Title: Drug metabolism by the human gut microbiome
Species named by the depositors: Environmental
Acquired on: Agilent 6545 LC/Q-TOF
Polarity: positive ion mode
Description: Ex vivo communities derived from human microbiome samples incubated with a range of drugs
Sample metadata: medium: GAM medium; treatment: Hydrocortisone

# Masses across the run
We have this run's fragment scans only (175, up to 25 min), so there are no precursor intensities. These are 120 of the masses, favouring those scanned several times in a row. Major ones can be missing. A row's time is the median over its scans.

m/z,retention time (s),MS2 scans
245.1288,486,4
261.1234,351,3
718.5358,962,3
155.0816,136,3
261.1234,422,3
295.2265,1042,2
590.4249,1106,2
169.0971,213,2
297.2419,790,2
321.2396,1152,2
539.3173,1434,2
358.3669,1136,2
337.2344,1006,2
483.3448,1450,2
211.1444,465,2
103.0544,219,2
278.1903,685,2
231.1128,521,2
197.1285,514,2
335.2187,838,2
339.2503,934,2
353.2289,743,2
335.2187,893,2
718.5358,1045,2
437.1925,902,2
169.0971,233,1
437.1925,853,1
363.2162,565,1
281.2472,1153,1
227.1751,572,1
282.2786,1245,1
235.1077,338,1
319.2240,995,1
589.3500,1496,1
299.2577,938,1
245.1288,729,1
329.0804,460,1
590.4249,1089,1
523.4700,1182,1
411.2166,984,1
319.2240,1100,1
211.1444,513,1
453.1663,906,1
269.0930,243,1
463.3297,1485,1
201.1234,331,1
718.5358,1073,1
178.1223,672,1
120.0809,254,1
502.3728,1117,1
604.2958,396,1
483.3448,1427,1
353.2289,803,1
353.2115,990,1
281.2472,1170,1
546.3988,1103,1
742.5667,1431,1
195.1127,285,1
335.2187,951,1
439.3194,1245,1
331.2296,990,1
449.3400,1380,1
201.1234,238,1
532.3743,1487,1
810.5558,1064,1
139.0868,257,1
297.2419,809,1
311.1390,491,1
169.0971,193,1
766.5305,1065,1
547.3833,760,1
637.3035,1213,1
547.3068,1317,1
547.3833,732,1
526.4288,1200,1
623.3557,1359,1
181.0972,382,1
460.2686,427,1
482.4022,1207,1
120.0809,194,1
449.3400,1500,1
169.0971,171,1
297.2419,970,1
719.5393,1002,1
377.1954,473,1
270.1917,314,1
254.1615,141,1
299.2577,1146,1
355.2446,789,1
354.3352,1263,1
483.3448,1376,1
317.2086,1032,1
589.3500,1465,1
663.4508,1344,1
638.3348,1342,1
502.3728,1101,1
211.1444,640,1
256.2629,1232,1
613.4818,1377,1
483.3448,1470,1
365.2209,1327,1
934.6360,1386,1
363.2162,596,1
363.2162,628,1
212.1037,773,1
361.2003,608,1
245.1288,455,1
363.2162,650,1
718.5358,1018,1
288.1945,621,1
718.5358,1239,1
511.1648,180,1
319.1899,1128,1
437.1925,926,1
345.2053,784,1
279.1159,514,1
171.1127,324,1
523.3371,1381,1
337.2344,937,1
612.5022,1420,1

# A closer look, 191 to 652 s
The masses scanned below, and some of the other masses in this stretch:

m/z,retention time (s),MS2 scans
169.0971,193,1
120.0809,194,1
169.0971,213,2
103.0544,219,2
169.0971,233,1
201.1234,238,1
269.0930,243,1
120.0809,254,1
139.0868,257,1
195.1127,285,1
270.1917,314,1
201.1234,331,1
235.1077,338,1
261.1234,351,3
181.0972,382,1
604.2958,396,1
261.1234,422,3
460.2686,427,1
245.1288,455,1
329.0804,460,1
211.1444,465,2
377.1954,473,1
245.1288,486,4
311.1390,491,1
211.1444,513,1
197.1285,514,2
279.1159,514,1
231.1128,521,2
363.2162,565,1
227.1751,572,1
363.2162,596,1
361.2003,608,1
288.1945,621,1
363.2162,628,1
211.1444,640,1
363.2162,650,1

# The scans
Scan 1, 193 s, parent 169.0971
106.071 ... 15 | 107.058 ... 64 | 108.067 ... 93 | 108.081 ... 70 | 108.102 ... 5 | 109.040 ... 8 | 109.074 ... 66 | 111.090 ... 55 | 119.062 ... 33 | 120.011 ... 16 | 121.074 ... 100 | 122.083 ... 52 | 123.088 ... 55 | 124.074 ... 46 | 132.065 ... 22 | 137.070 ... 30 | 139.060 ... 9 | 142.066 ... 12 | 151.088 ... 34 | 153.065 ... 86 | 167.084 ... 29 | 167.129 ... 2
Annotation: Ion C8H13N2O2+, likely [M+H]+ of C8H12N2O2; structure open. (p = 0.91).
Peak assignments:
108.081 = C7H10N+ (loss of CH3NO2)
109.040 = C5H5N2O+ (loss of C3H8O)
111.090 = C6H11N2+ (loss of C2H2O2)
121.074 = C7H9N2+ (loss of CH4O2)
124.074 = C7H10NO+ (loss of CH3NO)
137.070 = C7H9N2O+ (loss of CH4O)
151.088 = C8H11N2O+ (loss of H2O)
153.065 = C7H9N2O2+ (loss of CH4)

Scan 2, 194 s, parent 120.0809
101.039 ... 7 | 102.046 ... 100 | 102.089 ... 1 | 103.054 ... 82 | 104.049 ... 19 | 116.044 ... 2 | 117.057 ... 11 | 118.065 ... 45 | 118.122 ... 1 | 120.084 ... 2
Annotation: The ion is C8H10N+. (p = 1.00).
Peak assignments:
103.054 = C8H7+ (loss of NH3)

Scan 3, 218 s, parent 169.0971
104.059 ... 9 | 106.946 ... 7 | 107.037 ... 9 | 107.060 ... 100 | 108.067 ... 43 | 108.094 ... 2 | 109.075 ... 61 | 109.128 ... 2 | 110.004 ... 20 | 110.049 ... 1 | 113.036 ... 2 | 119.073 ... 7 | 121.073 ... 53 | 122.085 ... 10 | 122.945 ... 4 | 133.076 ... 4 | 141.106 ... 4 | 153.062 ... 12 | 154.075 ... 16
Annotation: Ion C8H13N2O2+, likely [M+H]+ of C8H12N2O2; structure open. (p = 0.91).
Peak assignments:
107.060 = C6H7N2+ (loss of C2H6O2)
109.075 = C6H9N2+ (loss of C2H4O2)

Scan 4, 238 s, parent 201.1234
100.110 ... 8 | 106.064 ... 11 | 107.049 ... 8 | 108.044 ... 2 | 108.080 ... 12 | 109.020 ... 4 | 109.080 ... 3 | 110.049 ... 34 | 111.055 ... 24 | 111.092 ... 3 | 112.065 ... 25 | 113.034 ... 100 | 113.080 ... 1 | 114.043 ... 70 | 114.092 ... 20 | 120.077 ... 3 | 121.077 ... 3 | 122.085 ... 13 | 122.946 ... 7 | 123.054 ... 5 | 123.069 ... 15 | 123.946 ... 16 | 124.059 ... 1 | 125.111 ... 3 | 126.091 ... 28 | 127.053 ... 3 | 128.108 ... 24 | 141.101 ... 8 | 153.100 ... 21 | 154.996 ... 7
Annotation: The ion is C9H17N2O3+. (p = 0.94).
Peak assignments:
106.064 = C7H8N+
107.049 = C7H7O+
108.080 = C7H10N+ (loss of C2H7NO3)
111.055 = C5H7N2O+ (loss of C4H10O2)
113.034 = C4H5N2O2+ (loss of C5H12O)
114.092 = C6H12NO+ (loss of C3H5NO2)
123.054 = C6H7N2O+
126.091 = C7H12NO+ (loss of C2H5NO2)
128.108 = C7H14NO+ (loss of C2H3NO2)
141.101 = C7H13N2O+ (loss of C2H4O2)

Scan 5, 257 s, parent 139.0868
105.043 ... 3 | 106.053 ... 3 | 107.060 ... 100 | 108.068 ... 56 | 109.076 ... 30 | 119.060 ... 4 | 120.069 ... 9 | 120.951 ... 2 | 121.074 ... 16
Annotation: Ion C7H11N2O+, likely [M+H]+ of C7H10N2O; structure open. (p = 0.98).
Chance of each structure for C7H10N2O [M+H]+:
2-(3-methylpyrazin-2-yl)ethanol, Cc1nccnc1CCO: 9%
4-(1H-imidazol-5-yl)but-3-en-1-ol, OCCC=Cc1cnc[nH]1: 4%
2-pyrazin-2-ylpropan-1-ol, CC(CO)c1cnccn1: 4%
other: 83%
Peak assignments:
107.060 = C6H7N2+ (loss of CH4O)
109.076 = C6H9N2+ (loss of CH2O)
121.074 = C7H9N2+ (loss of H2O)

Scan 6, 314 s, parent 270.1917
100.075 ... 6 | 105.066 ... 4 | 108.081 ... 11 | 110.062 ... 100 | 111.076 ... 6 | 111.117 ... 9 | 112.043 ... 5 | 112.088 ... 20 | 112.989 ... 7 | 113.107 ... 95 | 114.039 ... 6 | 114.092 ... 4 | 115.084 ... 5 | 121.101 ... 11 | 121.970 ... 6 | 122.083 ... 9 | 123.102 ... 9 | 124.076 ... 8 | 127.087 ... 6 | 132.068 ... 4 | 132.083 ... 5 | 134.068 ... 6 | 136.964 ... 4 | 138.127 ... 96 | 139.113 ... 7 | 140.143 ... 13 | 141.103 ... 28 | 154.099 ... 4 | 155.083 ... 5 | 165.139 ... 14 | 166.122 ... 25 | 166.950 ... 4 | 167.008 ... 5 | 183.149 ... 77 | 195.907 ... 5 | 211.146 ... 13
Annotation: Candidate ion formulas, none certain: C12H24N5O2+ 0.27. Fragments with one fitting formula: 165.139 C10H17N2+, 140.143 C9H18N+, 113.107 C6H13N2+, 111.117 C8H15+, 110.062 C6H8NO+.

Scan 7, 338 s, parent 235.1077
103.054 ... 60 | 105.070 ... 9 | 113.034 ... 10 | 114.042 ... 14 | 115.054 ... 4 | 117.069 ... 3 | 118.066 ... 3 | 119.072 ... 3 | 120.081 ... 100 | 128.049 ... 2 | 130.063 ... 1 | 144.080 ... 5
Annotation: Ion C12H15N2O3+, likely [M+H]+ of C12H14N2O3; structure open. (p = 0.99).
Chance of each structure for C12H14N2O3 [M+H]+:
CYCLO(-PHE-SER), O=C1NC(Cc2ccccc2)C(=O)NC1CO: 43%
6-benzyl-3-hydroxy-3-methylpiperazine-2,5-dione, CC1(O)NC(=O)C(Cc2ccccc2)NC1=O: 6%
NC(CO)C1=NC(Cc2ccccc2)C(=O)O1 (in silico): 3%
other: 48%
Peak assignments:
103.054 = C8H7+
105.070 = C8H9+
113.034 = C4H5N2O2+
115.054 = C9H7+
120.081 = C8H10N+
144.080 = C10H10N+ (loss of C2H5NO3)

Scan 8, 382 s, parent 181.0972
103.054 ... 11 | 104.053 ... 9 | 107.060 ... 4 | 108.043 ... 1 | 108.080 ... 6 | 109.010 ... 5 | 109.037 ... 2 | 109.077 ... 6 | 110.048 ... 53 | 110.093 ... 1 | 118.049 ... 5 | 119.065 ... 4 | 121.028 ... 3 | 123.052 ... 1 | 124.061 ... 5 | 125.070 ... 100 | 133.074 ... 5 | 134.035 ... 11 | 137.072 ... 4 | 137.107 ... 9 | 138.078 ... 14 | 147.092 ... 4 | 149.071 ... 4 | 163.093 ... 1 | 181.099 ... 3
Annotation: Tentative composition C9H13N2O2+. (p = 0.88).
Peak assignments:
103.054 = C8H7+ (loss of CH6N2O2)
107.060 = C6H7N2+ (loss of C3H6O2)
108.080 = C7H10N+ (loss of C2H3NO2)
109.077 = C6H9N2+ (loss of C3H4O2)
125.070 = C6H9N2O+ (loss of C3H4O)
133.074 = C8H9N2+ (loss of CH4O2)
137.107 = C8H13N2+ (loss of CO2)
149.071 = C8H9N2O+ (loss of CH4O)

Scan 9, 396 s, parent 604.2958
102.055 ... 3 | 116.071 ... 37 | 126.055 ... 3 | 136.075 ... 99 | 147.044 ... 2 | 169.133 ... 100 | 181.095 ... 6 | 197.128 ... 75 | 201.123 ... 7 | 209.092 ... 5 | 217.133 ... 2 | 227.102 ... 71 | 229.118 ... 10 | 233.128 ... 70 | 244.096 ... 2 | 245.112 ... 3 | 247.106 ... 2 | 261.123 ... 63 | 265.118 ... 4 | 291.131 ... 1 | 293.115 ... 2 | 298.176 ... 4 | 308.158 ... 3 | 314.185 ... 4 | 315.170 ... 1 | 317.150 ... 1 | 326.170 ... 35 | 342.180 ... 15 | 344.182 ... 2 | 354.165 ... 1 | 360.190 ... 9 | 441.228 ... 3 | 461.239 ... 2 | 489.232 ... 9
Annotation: Likely beta-casochemotide-1, CC(C)C(NC(=O)C1CCCN1C(=O)C(N)Cc1ccc(O)cc1)C(=O)NC(CCC(=O)O)C(=O)N1CCCC1C(=O)O or a close isomer (C29H41N5O9, [M+H]+). (p = 0.79).
Peak assignments:
116.071 = C5H10NO2+
136.075 = C8H10NO+
169.133 = C9H17N2O+
197.128 = C10H17N2O2+
201.123 = C9H17N2O3+
209.092 = C10H13N2O3+
227.102 = C10H15N2O4+
229.118 = C10H17N2O4+
233.128 = C13H17N2O2+
261.123 = C14H17N2O3+
265.118 = C13H17N2O4+
314.185 = C18H24N3O2+
489.232 = C24H33N4O7+

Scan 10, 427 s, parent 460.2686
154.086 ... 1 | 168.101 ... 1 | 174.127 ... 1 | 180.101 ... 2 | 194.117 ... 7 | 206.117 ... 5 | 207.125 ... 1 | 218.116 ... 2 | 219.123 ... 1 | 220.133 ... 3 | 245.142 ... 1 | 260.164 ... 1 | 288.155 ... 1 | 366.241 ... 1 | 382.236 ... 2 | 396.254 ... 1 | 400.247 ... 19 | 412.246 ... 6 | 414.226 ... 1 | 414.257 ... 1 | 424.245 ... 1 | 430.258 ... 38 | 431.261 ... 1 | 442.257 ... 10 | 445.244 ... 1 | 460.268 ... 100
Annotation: Tentative composition C26H38NO6+. (p = 0.80).
Peak assignments:
180.101 = C10H14NO2+
194.117 = C11H16NO2+
206.117 = C12H16NO2+
218.116 = C13H16NO2+
220.133 = C13H18NO2+
382.236 = C24H32NO3+ (loss of C2H6O3)
400.247 = C24H34NO4+ (loss of C2H4O2)
412.246 = C25H34NO4+ (loss of CH4O2)
430.258 = C25H36NO5+ (loss of CH2O)
442.257 = C26H36NO5+ (loss of H2O)
460.268 = C26H38NO6+ precursor

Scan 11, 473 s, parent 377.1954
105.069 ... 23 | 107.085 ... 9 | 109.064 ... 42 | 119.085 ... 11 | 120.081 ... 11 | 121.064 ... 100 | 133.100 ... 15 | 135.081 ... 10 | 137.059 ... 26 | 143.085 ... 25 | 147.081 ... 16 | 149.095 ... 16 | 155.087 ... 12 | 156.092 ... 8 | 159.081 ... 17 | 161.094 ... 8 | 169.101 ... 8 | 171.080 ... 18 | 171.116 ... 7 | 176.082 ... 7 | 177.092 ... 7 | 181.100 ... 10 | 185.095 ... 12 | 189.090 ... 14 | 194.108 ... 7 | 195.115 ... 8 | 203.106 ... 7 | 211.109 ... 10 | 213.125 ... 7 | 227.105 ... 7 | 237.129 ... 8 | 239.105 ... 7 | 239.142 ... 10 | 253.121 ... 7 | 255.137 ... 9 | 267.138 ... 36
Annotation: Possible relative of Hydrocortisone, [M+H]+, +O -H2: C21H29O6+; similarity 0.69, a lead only. Candidate ion formulas, none certain: C21H29O6+ 0.61; C22H25N4O2+ 0.18. If right, neutral C21H28O6, [M+H]+. Under C21H29O6+: fragment formulas: 267.138 C18H19O2+, 255.137 C17H19O2+, 239.142 C17H19O+, 227.105 C15H15O2+, 213.125 C15H17O+, 211.109 C15H15O+, 203.106 C13H15O2+, 195.115 C15H15+, 189.090 C12H13O2+, 185.095 C13H13O+, 181.100 C14H13+, 177.092 C11H13O2+, 171.116 C13H15+, 171.080 C12H11O+, 169.101 C13H13+, 161.094 C11H13O+, 159.081 C11H11O+, 155.087 C12H11+, 149.095 C10H13O+, 147.081 C10H11O+, 143.085 C11H11+, 137.059 C8H9O2+, 135.081 C9H11O+, 133.100 C10H13+, 121.064 C8H9O+, 119.085 C9H11+, 109.064 C7H9O+, 107.085 C8H11+, 105.069 C8H9+.

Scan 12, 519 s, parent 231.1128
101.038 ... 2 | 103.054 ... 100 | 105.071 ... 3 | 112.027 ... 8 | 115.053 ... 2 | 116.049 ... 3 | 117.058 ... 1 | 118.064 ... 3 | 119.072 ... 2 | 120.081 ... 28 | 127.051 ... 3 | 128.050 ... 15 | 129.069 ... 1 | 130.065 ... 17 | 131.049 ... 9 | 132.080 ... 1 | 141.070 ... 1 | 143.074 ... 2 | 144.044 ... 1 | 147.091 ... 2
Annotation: Ion C13H15N2O2+, likely [M+H]+ of C13H14N2O2; structure open. (p = 0.95).
Peak assignments:
103.054 = C8H7+
120.081 = C8H10N+
128.050 = C9H6N+
130.065 = C9H8N+
131.049 = C9H7O+

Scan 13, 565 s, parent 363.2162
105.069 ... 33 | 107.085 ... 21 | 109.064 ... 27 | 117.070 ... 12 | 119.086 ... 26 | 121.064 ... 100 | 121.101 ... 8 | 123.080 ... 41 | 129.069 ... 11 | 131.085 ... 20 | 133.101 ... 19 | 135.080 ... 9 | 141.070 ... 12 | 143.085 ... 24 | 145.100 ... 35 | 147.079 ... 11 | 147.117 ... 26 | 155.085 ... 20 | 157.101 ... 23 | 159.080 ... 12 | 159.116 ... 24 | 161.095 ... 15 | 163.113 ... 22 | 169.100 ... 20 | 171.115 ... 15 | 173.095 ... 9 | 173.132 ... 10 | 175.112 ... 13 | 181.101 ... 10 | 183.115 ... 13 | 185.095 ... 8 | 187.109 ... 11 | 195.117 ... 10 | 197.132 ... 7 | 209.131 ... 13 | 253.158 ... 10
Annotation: Tentative: Hydrocortisone (C21H30O5, [M+H]+), CC12CCC(=O)C=C1CCC1C2C(O)CC2(C)C1CCC2(O)C(=O)CO, or a close isomer.
Peak assignments:
105.069 = C8H9+
107.085 = C8H11+
109.064 = C7H9O+
117.070 = C9H9+
119.086 = C9H11+
121.064 = C8H9O+
121.101 = C9H13+
123.080 = C8H11O+
129.069 = C10H9+
131.085 = C10H11+
133.101 = C10H13+
135.080 = C9H11O+
141.070 = C11H9+
143.085 = C11H11+
145.100 = C11H13+
147.117 = C11H15+
155.085 = C12H11+
157.101 = C12H13+
159.116 = C12H15+
161.095 = C11H13O+
163.113 = C11H15O+
169.100 = C13H13+
171.115 = C13H15+
173.095 = C12H13O+
175.112 = C12H15O+
181.101 = C14H13+
183.115 = C14H15+
185.095 = C13H13O+
187.109 = C13H15O+
195.117 = C15H15+
197.132 = C15H17+
253.158 = C18H21O+

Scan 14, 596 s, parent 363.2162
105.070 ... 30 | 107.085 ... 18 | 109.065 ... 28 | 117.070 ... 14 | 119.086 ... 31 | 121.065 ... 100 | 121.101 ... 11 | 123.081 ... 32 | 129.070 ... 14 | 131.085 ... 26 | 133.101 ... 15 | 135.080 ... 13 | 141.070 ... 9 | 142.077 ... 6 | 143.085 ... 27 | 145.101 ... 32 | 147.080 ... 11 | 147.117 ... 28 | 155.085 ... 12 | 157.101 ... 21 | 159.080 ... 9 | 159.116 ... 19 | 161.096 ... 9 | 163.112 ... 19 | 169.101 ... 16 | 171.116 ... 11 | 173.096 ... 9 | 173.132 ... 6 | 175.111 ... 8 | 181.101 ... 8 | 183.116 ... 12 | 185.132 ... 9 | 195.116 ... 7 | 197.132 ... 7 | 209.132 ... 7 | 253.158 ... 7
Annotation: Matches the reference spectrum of Hydrocortisone. Formula C21H30O5, ion [M+H]+, structure CC12CCC(=O)C=C1CCC1C2C(O)CC2(C)C1CCC2(O)C(=O)CO.
Peak assignments:
105.070 = C8H9+
107.085 = C8H11+
109.065 = C7H9O+
117.070 = C9H9+
119.086 = C9H11+
121.065 = C8H9O+
123.081 = C8H11O+
129.070 = C10H9+
131.085 = C10H11+
133.101 = C10H13+
135.080 = C9H11O+
141.070 = C11H9+
143.085 = C11H11+
145.101 = C11H13+
147.080 = C10H11O+
147.117 = C11H15+
155.085 = C12H11+
157.101 = C12H13+
159.080 = C11H11O+
159.116 = C12H15+
161.096 = C11H13O+
163.112 = C11H15O+
169.101 = C13H13+
171.116 = C13H15+
173.096 = C12H13O+
173.132 = C13H17+
175.111 = C12H15O+
181.101 = C14H13+
183.116 = C14H15+
185.132 = C14H17+
195.116 = C15H15+
197.132 = C15H17+
253.158 = C18H21O+

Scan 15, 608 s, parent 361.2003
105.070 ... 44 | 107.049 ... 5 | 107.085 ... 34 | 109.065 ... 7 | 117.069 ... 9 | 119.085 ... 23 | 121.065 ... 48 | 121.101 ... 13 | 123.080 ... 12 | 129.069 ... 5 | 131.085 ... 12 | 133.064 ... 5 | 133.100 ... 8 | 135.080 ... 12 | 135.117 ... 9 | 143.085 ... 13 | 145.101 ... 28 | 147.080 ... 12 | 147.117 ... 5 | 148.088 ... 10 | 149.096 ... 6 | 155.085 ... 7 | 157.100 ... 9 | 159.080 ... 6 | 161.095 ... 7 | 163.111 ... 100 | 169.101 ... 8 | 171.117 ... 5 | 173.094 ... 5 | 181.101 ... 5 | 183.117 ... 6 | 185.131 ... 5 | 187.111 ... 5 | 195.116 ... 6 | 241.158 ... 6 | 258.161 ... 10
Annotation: Ion C21H29O5+, likely [M+H]+ of C21H28O5; structure open. (p = 0.88).
Chance of each structure for C21H28O5 [M+H]+:
UNII-ESG3A6MQJ0, CC12C=CC(=O)CC1CCC1C2C(=O)CC2(C)C1CCC2(O)C(=O)CO: 18%
COC1(C(=O)CO)CCC2C3CCC4=CC(=O)CCC4(C)C3C(=O)CC21: 4%
11beta,20-Dihydroxy-3-oxopregn-4-en-21-oic acid, CC12CCC(=O)C=C1CCC1C3CCC(C(=O)CC(=O)O)C3CC(O)C12: 4%
CC12CCC(=O)C=C1CCC1C2=CCC2(C)C(C(=O)C(O)(O)O)CCC12: 3%
other: 71%
Peak assignments:
105.070 = C8H9+
107.049 = C7H7O+
107.085 = C8H11+
109.065 = C7H9O+
117.069 = C9H9+
119.085 = C9H11+
121.065 = C8H9O+
121.101 = C9H13+
123.080 = C8H11O+
129.069 = C10H9+
131.085 = C10H11+
133.064 = C9H9O+
133.100 = C10H13+
135.080 = C9H11O+
135.117 = C10H15+
143.085 = C11H11+
145.101 = C11H13+
147.080 = C10H11O+
147.117 = C11H15+
149.096 = C10H13O+
155.085 = C12H11+
157.100 = C12H13+
159.080 = C11H11O+
161.095 = C11H13O+
163.111 = C11H15O+
169.101 = C13H13+
171.117 = C13H15+
173.094 = C12H13O+
181.101 = C14H13+
183.117 = C14H15+
185.131 = C14H17+
187.111 = C13H15O+
195.116 = C15H15+
241.158 = C17H21O+

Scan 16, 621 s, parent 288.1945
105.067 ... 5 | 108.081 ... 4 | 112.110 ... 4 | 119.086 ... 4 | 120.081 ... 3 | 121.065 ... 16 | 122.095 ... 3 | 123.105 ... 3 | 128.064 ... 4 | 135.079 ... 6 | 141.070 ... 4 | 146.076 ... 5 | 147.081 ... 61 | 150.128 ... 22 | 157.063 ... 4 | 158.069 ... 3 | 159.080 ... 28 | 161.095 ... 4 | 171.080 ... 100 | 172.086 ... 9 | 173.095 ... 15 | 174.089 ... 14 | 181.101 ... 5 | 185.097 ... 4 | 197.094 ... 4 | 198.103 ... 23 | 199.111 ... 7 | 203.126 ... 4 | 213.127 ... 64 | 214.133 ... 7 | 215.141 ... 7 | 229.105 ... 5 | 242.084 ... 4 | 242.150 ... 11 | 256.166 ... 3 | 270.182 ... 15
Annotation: The ion is C18H26NO2+. (p = 1.00).
Peak assignments:
121.065 = C8H9O+
135.079 = C9H11O+
147.081 = C10H11O+
150.128 = C10H16N+
159.080 = C11H11O+
171.080 = C12H11O+
173.095 = C12H13O+
174.089 = C11H12NO+
185.097 = C13H13O+
199.111 = C14H15O+ (loss of C4H11NO)
213.127 = C15H17O+ (loss of C3H9NO)
215.141 = C15H19O+ (loss of C3H7NO)
270.182 = C18H24NO+ (loss of H2O)

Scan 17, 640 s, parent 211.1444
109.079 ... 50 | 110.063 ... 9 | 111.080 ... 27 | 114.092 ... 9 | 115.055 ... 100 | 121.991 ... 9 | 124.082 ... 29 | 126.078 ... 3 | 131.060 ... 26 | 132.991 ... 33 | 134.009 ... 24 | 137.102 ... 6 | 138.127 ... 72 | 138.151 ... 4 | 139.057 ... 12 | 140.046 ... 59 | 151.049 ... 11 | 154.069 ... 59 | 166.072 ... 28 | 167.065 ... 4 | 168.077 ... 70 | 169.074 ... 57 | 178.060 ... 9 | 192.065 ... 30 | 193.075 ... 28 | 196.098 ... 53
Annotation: Tentative composition C11H19N2O2+. This spectrum alone may not be enough to confirm it. Some main peaks are unassigned, so the spectrum may be mixed.

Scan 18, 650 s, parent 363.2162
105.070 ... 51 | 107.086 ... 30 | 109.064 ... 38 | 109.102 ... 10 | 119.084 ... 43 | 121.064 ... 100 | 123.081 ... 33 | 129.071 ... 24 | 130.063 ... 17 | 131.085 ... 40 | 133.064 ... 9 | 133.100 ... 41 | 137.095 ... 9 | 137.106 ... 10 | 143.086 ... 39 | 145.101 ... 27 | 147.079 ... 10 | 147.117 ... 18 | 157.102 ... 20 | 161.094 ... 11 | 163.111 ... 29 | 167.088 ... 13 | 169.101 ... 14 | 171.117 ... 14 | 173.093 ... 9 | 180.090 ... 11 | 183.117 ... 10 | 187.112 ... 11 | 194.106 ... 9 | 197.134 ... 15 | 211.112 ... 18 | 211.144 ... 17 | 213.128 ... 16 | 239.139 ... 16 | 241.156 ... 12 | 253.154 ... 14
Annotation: C21H30O5, [M+H]+: Hydrocortisone or an isomer (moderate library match). CC12CCC(=O)C=C1CCC1C2C(O)CC2(C)C1CCC2(O)C(=O)CO.
Peak assignments:
105.070 = C8H9+
107.086 = C8H11+
109.064 = C7H9O+
119.084 = C9H11+
121.064 = C8H9O+
123.081 = C8H11O+
129.071 = C10H9+
131.085 = C10H11+
133.100 = C10H13+
143.086 = C11H11+
145.101 = C11H13+
147.117 = C11H15+
157.102 = C12H13+
161.094 = C11H13O+
163.111 = C11H15O+
169.101 = C13H13+
171.117 = C13H15+
183.117 = C14H15+
187.112 = C13H15O+
197.134 = C15H17+
213.128 = C15H17O+
241.156 = C17H21O+

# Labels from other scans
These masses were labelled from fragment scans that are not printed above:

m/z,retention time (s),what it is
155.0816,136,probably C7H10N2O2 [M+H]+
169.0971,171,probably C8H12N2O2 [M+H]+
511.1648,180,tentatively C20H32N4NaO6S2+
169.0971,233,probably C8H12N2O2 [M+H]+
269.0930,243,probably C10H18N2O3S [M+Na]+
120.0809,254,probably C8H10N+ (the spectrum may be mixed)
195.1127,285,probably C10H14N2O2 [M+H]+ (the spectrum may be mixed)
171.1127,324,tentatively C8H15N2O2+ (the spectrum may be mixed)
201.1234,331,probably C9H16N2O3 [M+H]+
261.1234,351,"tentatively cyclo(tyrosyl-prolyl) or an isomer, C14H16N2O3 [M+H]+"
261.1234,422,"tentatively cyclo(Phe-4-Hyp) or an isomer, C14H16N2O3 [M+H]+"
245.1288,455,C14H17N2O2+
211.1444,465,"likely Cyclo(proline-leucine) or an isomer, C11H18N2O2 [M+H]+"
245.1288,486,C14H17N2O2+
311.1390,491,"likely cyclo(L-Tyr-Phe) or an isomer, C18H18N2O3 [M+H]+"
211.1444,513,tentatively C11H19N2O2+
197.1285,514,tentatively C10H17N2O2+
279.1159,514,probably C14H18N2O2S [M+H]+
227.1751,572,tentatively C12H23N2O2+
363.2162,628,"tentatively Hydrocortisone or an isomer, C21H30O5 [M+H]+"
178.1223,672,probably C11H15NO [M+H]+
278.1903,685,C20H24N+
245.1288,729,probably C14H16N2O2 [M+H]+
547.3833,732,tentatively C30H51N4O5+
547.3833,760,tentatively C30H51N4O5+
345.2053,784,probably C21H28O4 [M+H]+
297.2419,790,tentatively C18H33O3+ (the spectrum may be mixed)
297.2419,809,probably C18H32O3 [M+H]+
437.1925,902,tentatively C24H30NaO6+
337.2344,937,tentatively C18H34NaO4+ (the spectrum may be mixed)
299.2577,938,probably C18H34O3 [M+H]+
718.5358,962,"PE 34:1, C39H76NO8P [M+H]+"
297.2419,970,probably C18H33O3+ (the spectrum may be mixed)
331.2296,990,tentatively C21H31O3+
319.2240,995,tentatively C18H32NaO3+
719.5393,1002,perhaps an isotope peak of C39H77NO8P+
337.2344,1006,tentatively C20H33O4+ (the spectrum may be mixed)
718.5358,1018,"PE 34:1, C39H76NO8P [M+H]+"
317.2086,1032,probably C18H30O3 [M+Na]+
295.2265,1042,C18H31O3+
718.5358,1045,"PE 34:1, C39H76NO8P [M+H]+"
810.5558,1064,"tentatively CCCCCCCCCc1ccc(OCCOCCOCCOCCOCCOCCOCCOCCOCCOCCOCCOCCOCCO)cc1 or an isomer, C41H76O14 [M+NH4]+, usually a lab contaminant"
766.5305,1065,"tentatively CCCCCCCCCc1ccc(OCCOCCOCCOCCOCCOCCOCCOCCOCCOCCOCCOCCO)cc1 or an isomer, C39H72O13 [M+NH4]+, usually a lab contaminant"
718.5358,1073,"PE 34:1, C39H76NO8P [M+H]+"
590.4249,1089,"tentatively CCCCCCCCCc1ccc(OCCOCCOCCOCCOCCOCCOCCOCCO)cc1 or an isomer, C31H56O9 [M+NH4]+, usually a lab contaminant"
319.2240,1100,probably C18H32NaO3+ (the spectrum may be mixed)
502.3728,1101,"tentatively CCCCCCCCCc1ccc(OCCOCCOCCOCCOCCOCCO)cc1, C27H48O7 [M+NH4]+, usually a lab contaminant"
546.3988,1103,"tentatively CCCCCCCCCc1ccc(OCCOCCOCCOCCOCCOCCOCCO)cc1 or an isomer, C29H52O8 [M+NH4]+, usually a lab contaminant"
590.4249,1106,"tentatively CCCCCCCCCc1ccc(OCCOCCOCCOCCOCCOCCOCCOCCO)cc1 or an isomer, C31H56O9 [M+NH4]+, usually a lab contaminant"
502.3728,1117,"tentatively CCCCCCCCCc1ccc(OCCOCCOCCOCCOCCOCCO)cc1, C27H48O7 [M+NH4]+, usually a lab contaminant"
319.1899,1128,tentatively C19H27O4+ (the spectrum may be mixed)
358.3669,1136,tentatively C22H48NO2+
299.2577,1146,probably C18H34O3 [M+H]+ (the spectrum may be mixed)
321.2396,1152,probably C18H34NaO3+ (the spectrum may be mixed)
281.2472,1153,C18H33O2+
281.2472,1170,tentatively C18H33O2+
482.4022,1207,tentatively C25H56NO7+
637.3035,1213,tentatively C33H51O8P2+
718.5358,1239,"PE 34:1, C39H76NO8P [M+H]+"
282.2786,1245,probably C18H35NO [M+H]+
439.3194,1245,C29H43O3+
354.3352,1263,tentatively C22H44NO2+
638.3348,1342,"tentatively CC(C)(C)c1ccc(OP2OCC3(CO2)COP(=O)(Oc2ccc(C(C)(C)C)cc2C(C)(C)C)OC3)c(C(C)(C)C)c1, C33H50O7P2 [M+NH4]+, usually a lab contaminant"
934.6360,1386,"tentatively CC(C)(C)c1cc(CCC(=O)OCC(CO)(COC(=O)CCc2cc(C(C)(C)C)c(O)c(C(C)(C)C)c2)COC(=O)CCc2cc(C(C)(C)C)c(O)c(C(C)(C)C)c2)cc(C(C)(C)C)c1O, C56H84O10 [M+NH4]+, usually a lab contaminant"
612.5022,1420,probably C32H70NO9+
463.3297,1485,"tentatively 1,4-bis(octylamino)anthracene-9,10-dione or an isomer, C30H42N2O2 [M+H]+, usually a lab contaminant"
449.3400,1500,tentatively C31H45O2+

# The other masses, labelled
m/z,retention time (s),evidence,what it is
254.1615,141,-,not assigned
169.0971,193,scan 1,probably C8H12N2O2 [M+H]+
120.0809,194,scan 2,C8H10N+
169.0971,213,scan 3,probably C8H12N2O2 [M+H]+
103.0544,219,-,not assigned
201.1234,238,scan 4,C9H17N2O3+
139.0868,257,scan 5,probably C7H10N2O [M+H]+
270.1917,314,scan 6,not assigned
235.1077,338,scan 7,probably C12H14N2O3 [M+H]+
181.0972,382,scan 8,tentatively C9H13N2O2+
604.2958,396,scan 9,"likely beta-casochemotide-1 or an isomer, C29H41N5O9 [M+H]+"
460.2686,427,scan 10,tentatively C26H38NO6+
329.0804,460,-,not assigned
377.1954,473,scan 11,not assigned
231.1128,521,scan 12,probably C13H14N2O2 [M+H]+
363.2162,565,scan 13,"tentatively Hydrocortisone or an isomer, C21H30O5 [M+H]+"
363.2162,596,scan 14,"putatively Hydrocortisone, C21H30O5 [M+H]+"
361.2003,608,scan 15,probably C21H28O5 [M+H]+
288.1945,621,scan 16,C18H26NO2+
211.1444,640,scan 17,tentatively C11H19N2O2+ (the spectrum may be mixed)
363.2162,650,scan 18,"tentatively Hydrocortisone or an isomer, C21H30O5 [M+H]+"
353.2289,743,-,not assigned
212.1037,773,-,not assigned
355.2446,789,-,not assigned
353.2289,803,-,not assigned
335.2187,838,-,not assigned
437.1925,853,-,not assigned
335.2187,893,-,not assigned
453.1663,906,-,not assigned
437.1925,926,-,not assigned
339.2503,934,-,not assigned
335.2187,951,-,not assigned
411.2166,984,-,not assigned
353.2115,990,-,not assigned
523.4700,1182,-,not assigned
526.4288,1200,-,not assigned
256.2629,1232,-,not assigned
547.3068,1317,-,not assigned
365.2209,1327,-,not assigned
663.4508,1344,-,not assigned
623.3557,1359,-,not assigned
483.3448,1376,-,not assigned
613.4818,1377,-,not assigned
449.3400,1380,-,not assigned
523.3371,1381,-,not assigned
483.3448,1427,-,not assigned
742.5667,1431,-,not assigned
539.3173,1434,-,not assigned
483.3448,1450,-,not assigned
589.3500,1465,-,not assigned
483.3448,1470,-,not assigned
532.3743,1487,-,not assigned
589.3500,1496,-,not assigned